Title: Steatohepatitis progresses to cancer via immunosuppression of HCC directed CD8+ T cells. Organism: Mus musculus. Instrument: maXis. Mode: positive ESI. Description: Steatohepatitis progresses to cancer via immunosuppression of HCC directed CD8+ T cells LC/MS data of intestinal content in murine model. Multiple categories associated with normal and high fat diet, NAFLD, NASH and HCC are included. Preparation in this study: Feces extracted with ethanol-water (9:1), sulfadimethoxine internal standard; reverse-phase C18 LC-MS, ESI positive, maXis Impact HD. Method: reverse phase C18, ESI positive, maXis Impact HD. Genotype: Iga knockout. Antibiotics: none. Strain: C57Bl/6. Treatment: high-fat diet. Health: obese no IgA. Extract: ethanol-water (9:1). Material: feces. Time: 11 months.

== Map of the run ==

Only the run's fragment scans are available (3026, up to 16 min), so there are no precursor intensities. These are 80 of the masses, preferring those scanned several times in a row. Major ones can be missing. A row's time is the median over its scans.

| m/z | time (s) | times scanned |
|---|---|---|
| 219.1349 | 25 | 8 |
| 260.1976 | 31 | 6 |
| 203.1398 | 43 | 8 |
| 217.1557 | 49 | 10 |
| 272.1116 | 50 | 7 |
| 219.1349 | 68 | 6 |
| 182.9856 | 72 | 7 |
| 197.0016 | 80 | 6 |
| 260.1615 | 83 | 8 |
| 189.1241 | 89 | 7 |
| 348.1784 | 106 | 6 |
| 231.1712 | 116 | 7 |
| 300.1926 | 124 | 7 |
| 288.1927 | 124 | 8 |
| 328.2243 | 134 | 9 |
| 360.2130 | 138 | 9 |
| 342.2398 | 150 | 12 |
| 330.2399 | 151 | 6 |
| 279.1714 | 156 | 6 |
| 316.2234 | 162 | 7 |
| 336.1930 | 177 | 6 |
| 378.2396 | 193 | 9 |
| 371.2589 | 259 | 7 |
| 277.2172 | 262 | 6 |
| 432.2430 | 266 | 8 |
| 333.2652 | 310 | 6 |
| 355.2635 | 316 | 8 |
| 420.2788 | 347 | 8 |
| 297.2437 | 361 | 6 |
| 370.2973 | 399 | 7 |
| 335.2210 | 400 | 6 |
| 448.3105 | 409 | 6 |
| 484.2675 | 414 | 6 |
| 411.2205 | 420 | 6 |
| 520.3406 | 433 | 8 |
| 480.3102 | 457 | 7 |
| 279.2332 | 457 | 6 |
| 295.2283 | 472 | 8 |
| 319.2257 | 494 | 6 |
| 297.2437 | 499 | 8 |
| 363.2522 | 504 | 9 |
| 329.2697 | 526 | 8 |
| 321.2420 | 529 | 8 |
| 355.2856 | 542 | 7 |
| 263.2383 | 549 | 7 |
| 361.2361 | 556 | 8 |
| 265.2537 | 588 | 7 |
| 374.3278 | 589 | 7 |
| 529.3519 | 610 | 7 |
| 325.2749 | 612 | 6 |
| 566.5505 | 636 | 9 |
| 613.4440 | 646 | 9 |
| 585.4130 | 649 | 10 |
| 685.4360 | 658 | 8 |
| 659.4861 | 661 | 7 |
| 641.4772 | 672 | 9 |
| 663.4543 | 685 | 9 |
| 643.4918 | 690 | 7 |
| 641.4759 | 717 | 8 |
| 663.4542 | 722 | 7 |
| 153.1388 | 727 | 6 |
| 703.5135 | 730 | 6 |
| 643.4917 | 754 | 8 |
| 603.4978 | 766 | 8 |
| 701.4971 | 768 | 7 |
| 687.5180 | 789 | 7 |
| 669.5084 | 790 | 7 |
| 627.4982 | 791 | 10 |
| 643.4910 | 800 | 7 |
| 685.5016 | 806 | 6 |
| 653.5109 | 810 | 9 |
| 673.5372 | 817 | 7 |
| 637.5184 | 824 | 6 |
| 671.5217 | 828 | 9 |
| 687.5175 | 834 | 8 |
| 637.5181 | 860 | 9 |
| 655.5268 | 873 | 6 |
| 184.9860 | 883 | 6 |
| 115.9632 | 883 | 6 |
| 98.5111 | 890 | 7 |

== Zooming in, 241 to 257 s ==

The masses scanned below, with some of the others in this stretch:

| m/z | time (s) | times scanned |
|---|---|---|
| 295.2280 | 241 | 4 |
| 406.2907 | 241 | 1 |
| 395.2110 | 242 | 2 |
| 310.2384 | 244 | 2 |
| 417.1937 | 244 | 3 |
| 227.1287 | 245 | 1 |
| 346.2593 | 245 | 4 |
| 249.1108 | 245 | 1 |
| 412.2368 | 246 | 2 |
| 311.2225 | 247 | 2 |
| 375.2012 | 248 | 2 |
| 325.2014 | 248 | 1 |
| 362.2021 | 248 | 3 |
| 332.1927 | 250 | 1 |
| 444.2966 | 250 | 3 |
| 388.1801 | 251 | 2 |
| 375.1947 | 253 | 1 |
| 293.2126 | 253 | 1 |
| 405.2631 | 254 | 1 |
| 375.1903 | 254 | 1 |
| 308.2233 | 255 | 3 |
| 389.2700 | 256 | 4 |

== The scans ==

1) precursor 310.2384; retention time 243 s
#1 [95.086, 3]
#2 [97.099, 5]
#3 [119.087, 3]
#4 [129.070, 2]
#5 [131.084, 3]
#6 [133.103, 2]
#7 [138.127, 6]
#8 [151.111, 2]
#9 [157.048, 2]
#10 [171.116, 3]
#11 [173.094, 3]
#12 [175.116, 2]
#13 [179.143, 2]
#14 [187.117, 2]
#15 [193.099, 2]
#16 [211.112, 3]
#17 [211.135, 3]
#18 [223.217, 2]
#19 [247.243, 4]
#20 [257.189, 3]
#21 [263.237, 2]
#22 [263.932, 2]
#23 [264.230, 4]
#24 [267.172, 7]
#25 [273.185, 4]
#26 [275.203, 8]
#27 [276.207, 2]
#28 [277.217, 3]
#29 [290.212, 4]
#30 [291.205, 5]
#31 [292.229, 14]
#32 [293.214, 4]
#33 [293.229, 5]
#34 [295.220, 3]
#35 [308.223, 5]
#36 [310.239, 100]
Composition C18H32NO3+; not identified further.

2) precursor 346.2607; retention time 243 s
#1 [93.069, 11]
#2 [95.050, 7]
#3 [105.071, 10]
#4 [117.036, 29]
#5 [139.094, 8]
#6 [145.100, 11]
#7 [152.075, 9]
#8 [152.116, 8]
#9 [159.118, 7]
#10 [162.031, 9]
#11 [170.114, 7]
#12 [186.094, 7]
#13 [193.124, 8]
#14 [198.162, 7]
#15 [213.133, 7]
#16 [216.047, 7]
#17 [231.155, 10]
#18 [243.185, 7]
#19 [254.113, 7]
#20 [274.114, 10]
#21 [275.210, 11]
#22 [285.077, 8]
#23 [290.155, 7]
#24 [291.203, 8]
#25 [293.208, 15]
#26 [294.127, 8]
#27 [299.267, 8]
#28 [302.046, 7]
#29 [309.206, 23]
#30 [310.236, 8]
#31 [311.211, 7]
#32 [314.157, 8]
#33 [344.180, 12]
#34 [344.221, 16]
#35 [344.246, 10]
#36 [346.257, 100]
Best ion formula, uncertain: C18H36NO5+. A better scan would help confirm this.

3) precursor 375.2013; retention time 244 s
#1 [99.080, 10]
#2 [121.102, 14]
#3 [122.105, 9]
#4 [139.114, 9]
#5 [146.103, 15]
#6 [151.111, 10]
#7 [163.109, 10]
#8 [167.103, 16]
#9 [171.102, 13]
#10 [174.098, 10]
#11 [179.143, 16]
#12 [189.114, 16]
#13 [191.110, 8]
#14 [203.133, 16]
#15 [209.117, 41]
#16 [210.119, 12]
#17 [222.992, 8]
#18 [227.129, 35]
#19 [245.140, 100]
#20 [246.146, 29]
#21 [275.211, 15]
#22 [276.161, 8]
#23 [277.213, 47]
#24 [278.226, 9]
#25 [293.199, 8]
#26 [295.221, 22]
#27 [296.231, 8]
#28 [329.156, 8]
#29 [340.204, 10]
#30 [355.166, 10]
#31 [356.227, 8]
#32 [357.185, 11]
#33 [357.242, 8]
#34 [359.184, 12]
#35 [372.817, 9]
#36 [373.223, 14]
Best ion formula, uncertain: C18H31O8+. A better scan would help confirm this.

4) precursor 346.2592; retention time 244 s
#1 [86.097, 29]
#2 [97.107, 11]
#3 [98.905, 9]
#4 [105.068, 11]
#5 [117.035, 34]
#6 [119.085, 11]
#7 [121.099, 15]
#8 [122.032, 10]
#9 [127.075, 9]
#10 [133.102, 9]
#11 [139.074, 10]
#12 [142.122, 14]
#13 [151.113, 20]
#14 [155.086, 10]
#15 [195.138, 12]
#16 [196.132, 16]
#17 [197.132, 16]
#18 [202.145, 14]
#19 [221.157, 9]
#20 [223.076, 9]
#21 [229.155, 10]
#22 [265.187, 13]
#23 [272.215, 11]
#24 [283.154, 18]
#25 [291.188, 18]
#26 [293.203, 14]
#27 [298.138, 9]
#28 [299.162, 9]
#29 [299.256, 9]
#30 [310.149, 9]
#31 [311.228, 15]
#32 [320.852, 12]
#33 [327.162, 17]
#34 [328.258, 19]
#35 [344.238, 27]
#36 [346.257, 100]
Best ion formula, uncertain: C18H36NO5+. A better scan would help confirm this. Some main peaks are unassigned, so the spectrum may be mixed.

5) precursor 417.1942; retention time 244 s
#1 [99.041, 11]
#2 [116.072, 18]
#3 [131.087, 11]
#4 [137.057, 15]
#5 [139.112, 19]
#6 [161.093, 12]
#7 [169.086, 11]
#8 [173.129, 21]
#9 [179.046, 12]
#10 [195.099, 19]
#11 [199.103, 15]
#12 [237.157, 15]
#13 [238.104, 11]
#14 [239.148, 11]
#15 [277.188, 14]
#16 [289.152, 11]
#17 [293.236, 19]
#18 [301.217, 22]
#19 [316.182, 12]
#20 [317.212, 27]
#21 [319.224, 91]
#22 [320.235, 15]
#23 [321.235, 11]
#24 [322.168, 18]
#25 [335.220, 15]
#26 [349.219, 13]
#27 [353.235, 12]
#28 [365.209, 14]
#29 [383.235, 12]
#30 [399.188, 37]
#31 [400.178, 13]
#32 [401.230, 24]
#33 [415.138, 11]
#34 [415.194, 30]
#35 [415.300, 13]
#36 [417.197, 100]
Best ion formula, uncertain: C20H33O7S+. A better scan would help confirm this.

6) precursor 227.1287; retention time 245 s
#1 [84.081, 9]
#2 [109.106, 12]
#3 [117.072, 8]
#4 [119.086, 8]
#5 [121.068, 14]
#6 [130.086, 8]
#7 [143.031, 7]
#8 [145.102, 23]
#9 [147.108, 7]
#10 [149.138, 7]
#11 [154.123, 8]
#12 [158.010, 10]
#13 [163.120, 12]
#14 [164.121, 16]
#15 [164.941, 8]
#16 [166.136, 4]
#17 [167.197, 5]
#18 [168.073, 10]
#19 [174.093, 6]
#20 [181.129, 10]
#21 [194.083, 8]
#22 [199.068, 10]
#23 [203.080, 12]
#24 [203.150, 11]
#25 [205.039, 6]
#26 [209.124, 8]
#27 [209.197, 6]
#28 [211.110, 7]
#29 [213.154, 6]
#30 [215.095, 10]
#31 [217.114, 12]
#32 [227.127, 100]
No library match. Formula: undetermined. Small ions: 154.123 C9H16NO+, 119.086 C9H11+, 84.081 C5H10N+. Often a marker: 84.081 (lysine or pipecolate immonium); isomers are possible.

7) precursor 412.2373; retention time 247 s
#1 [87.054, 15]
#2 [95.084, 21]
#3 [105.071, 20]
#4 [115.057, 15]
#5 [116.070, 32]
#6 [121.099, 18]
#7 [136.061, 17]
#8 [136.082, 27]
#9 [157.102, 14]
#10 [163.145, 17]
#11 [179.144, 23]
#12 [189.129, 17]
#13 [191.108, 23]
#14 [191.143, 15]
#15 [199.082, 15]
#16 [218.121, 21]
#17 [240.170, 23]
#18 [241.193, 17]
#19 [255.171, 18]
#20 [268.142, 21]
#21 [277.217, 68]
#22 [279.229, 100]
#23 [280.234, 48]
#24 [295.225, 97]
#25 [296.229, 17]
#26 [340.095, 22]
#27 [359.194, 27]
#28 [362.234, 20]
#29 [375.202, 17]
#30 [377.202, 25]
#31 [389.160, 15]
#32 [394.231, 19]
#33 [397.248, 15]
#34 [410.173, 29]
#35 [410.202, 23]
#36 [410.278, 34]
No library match. Formula: undetermined. Small ions: 157.102 C12H13+, 116.070 C5H10NO2+, 105.071 C8H9+, 87.054 C3H7N2O+.

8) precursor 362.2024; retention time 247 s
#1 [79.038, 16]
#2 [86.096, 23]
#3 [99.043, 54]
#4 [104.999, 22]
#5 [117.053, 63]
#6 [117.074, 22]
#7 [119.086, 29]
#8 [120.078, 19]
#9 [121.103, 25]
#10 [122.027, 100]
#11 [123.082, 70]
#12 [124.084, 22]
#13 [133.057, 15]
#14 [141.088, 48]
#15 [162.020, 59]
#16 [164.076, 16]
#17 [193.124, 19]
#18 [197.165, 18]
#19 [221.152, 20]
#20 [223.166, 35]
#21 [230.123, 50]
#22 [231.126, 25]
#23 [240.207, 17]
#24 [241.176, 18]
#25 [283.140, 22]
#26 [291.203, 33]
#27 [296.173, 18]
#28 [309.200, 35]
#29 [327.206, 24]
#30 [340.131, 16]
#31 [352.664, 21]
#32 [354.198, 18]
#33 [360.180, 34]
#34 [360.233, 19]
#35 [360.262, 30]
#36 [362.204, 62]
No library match. Formula: undetermined. Small ions: 119.086 C9H11+, 86.096 C5H12N+, 79.038 C2H7O3+. Often a marker: 86.096 (leucine or isoleucine immonium); isomers are possible.

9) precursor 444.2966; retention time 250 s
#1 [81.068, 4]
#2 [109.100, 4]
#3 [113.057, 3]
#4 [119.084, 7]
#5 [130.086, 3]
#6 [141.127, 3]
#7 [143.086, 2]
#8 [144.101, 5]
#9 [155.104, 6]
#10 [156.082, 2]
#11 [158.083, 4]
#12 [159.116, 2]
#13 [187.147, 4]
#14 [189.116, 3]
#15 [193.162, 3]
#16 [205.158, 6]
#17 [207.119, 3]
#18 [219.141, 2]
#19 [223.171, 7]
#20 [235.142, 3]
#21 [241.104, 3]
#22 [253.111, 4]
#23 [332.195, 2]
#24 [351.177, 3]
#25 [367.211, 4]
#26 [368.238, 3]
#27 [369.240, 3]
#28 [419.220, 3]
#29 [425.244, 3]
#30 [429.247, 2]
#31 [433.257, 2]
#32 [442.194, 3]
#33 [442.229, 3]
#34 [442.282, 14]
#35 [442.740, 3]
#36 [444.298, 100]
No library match. Formula: undetermined. Small ions: 159.116 C12H15+, 156.082 C11H10N+, 143.086 C11H11+.

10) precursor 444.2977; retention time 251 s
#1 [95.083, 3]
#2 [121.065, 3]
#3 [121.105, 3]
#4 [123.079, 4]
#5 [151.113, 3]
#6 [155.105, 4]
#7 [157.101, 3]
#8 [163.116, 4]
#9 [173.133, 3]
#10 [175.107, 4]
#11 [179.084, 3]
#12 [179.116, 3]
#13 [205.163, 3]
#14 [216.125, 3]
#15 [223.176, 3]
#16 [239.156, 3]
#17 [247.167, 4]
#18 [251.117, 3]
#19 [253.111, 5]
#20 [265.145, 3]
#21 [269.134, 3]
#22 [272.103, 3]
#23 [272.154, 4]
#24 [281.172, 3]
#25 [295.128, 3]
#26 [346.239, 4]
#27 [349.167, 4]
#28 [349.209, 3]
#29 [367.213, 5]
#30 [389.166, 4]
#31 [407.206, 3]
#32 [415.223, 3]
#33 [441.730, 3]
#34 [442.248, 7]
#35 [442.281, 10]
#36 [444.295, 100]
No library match. Formula: undetermined. Small ions: 173.133 C13H17+, 157.101 C12H13+.

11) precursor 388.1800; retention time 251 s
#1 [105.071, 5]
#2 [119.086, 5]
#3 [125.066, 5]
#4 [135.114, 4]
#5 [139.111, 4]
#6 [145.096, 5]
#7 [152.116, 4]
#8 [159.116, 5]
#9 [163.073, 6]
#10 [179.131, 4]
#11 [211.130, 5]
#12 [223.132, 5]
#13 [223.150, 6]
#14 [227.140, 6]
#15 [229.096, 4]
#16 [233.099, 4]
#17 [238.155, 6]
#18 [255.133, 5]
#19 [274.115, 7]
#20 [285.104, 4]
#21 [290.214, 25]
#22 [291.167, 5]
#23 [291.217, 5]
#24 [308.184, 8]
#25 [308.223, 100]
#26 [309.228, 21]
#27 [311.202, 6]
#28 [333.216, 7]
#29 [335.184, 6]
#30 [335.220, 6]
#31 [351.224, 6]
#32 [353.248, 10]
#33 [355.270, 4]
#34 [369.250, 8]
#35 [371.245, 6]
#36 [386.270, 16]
Ion C18H30NO6S+, likely [M+H]+ of C18H29NO6S; structure open.
Annotated peaks: m/z 119.086 C9H11+; m/z 139.111 C9H15O+; m/z 159.116 C12H15+; m/z 223.132 C13H19O3+; m/z 223.150 C14H23S+; m/z 308.184 C17H26NO4+; m/z 308.223 C18H30NO3+

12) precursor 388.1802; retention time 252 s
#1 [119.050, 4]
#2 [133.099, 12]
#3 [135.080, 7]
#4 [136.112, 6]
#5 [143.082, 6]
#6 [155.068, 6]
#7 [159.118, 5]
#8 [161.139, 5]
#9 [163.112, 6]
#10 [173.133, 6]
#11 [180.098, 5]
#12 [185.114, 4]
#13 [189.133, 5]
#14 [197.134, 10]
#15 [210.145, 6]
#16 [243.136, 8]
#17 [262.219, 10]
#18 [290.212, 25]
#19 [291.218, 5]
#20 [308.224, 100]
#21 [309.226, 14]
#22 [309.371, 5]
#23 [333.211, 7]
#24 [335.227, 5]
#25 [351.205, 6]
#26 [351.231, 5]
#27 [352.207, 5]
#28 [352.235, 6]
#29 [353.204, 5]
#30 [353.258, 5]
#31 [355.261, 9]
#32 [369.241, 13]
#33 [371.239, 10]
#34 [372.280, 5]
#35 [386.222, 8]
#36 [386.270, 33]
Best ion formula, uncertain: C18H30NO6S+.
Annotated peaks: m/z 119.050 C8H7O+; m/z 135.080 C9H11O+; m/z 136.112 C9H14N+; m/z 159.118 C12H15+; m/z 163.112 C11H15O+; m/z 173.133 C13H17+; m/z 197.134 C15H17+; m/z 290.212 C18H28NO2+; m/z 308.224 C18H30NO3+

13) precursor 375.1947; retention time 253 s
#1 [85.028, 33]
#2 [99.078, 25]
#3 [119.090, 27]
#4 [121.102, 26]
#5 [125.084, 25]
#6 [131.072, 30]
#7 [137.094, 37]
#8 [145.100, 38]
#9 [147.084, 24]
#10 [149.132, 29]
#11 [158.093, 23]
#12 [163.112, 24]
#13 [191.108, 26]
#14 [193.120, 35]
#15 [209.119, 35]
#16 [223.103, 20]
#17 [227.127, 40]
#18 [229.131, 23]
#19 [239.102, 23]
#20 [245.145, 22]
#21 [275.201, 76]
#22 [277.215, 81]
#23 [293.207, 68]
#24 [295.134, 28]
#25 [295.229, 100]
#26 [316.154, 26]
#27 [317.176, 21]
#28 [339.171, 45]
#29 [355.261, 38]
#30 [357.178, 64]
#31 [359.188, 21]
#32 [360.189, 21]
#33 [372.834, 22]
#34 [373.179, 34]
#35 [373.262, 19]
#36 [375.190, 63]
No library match. Formula: undetermined. Precursor loses 2 H2O to 339.171, HPO3 to 295.229. Small ions: 149.132 C11H17+, 121.102 C9H13+.

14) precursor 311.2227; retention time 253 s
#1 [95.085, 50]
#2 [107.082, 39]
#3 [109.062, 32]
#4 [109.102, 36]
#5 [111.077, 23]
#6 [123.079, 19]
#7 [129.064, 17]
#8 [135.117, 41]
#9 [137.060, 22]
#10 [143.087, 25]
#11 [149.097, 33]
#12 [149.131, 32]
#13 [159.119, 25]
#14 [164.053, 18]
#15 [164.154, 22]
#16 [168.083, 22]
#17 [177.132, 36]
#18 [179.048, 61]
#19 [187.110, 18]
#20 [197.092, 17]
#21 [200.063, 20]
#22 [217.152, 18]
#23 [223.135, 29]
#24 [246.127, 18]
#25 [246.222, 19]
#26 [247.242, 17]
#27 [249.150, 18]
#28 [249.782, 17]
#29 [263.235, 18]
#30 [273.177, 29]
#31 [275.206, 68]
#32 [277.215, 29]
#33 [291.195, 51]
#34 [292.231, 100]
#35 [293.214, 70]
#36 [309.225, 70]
Ion C18H31O4+, likely [M+H]+ of C18H30O4; structure open.

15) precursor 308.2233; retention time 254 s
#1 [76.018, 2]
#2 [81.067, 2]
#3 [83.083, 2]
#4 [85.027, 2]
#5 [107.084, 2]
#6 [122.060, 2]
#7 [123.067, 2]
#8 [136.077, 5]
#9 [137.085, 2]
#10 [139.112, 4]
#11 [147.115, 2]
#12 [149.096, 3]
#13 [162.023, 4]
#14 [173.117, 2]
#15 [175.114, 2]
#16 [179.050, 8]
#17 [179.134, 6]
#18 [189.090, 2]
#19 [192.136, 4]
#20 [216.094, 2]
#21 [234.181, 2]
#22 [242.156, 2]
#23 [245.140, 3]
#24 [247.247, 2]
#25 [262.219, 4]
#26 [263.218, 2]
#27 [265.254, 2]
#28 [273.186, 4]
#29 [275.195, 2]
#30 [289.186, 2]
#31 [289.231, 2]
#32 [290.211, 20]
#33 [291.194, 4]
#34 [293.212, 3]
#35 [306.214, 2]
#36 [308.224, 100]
Ion C18H30NO3+, likely [M+H]+ of C18H29NO3; structure open.

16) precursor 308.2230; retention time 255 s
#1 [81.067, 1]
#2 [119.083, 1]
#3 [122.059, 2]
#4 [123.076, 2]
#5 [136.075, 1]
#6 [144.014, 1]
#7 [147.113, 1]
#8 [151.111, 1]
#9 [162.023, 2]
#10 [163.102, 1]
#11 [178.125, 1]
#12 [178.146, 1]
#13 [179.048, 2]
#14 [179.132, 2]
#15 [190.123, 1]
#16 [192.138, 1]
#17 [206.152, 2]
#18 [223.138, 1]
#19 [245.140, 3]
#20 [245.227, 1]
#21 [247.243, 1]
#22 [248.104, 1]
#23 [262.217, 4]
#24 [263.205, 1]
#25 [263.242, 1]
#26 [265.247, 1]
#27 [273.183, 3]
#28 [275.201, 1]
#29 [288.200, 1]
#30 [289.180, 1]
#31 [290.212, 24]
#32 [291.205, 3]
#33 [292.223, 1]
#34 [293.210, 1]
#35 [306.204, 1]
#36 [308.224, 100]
Ion C18H30NO3+, likely [M+H]+ of C18H29NO3; structure open.
Structure candidates for C18H29NO3 [M+H]+, most likely first: O=C(O)CC1(CN2CC3(CCCCC3)CC2=O)CCCCC1, p=0.43; not listed, p=0.57
Annotated peaks: m/z 136.075 C8H10NO+; m/z 151.111 C10H15O+; m/z 190.123 C12H16NO+; m/z 192.138 C12H18NO+; m/z 262.217 C17H28NO+; m/z 273.183 C18H25O2+; m/z 290.212 C18H28NO2+; m/z 308.224 C18H30NO3+ precursor

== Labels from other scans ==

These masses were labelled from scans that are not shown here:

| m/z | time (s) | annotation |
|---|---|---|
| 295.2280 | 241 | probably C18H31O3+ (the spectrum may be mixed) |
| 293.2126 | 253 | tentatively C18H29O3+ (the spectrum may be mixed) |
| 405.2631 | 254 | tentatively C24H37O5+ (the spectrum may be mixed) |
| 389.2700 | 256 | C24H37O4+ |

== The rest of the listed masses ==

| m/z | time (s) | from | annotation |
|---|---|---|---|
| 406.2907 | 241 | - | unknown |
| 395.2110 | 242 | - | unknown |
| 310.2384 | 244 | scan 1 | probably C18H32NO3+ |
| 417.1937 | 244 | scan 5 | tentatively C20H33O7S+ |
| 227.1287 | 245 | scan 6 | unknown |
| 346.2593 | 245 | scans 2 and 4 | tentatively C18H36NO5+ |
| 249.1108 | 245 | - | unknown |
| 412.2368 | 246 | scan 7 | unknown |
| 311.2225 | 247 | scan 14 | probably C18H30O4 [M+H]+ |
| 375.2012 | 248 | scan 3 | tentatively C18H31O8+ |
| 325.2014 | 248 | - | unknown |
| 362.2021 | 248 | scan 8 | unknown |
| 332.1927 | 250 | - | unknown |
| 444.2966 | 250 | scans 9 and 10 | unknown |
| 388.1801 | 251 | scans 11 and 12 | probably C18H29NO6S [M+H]+ |
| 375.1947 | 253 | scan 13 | unknown |
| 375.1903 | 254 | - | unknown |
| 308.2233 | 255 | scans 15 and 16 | probably C18H29NO3 [M+H]+ |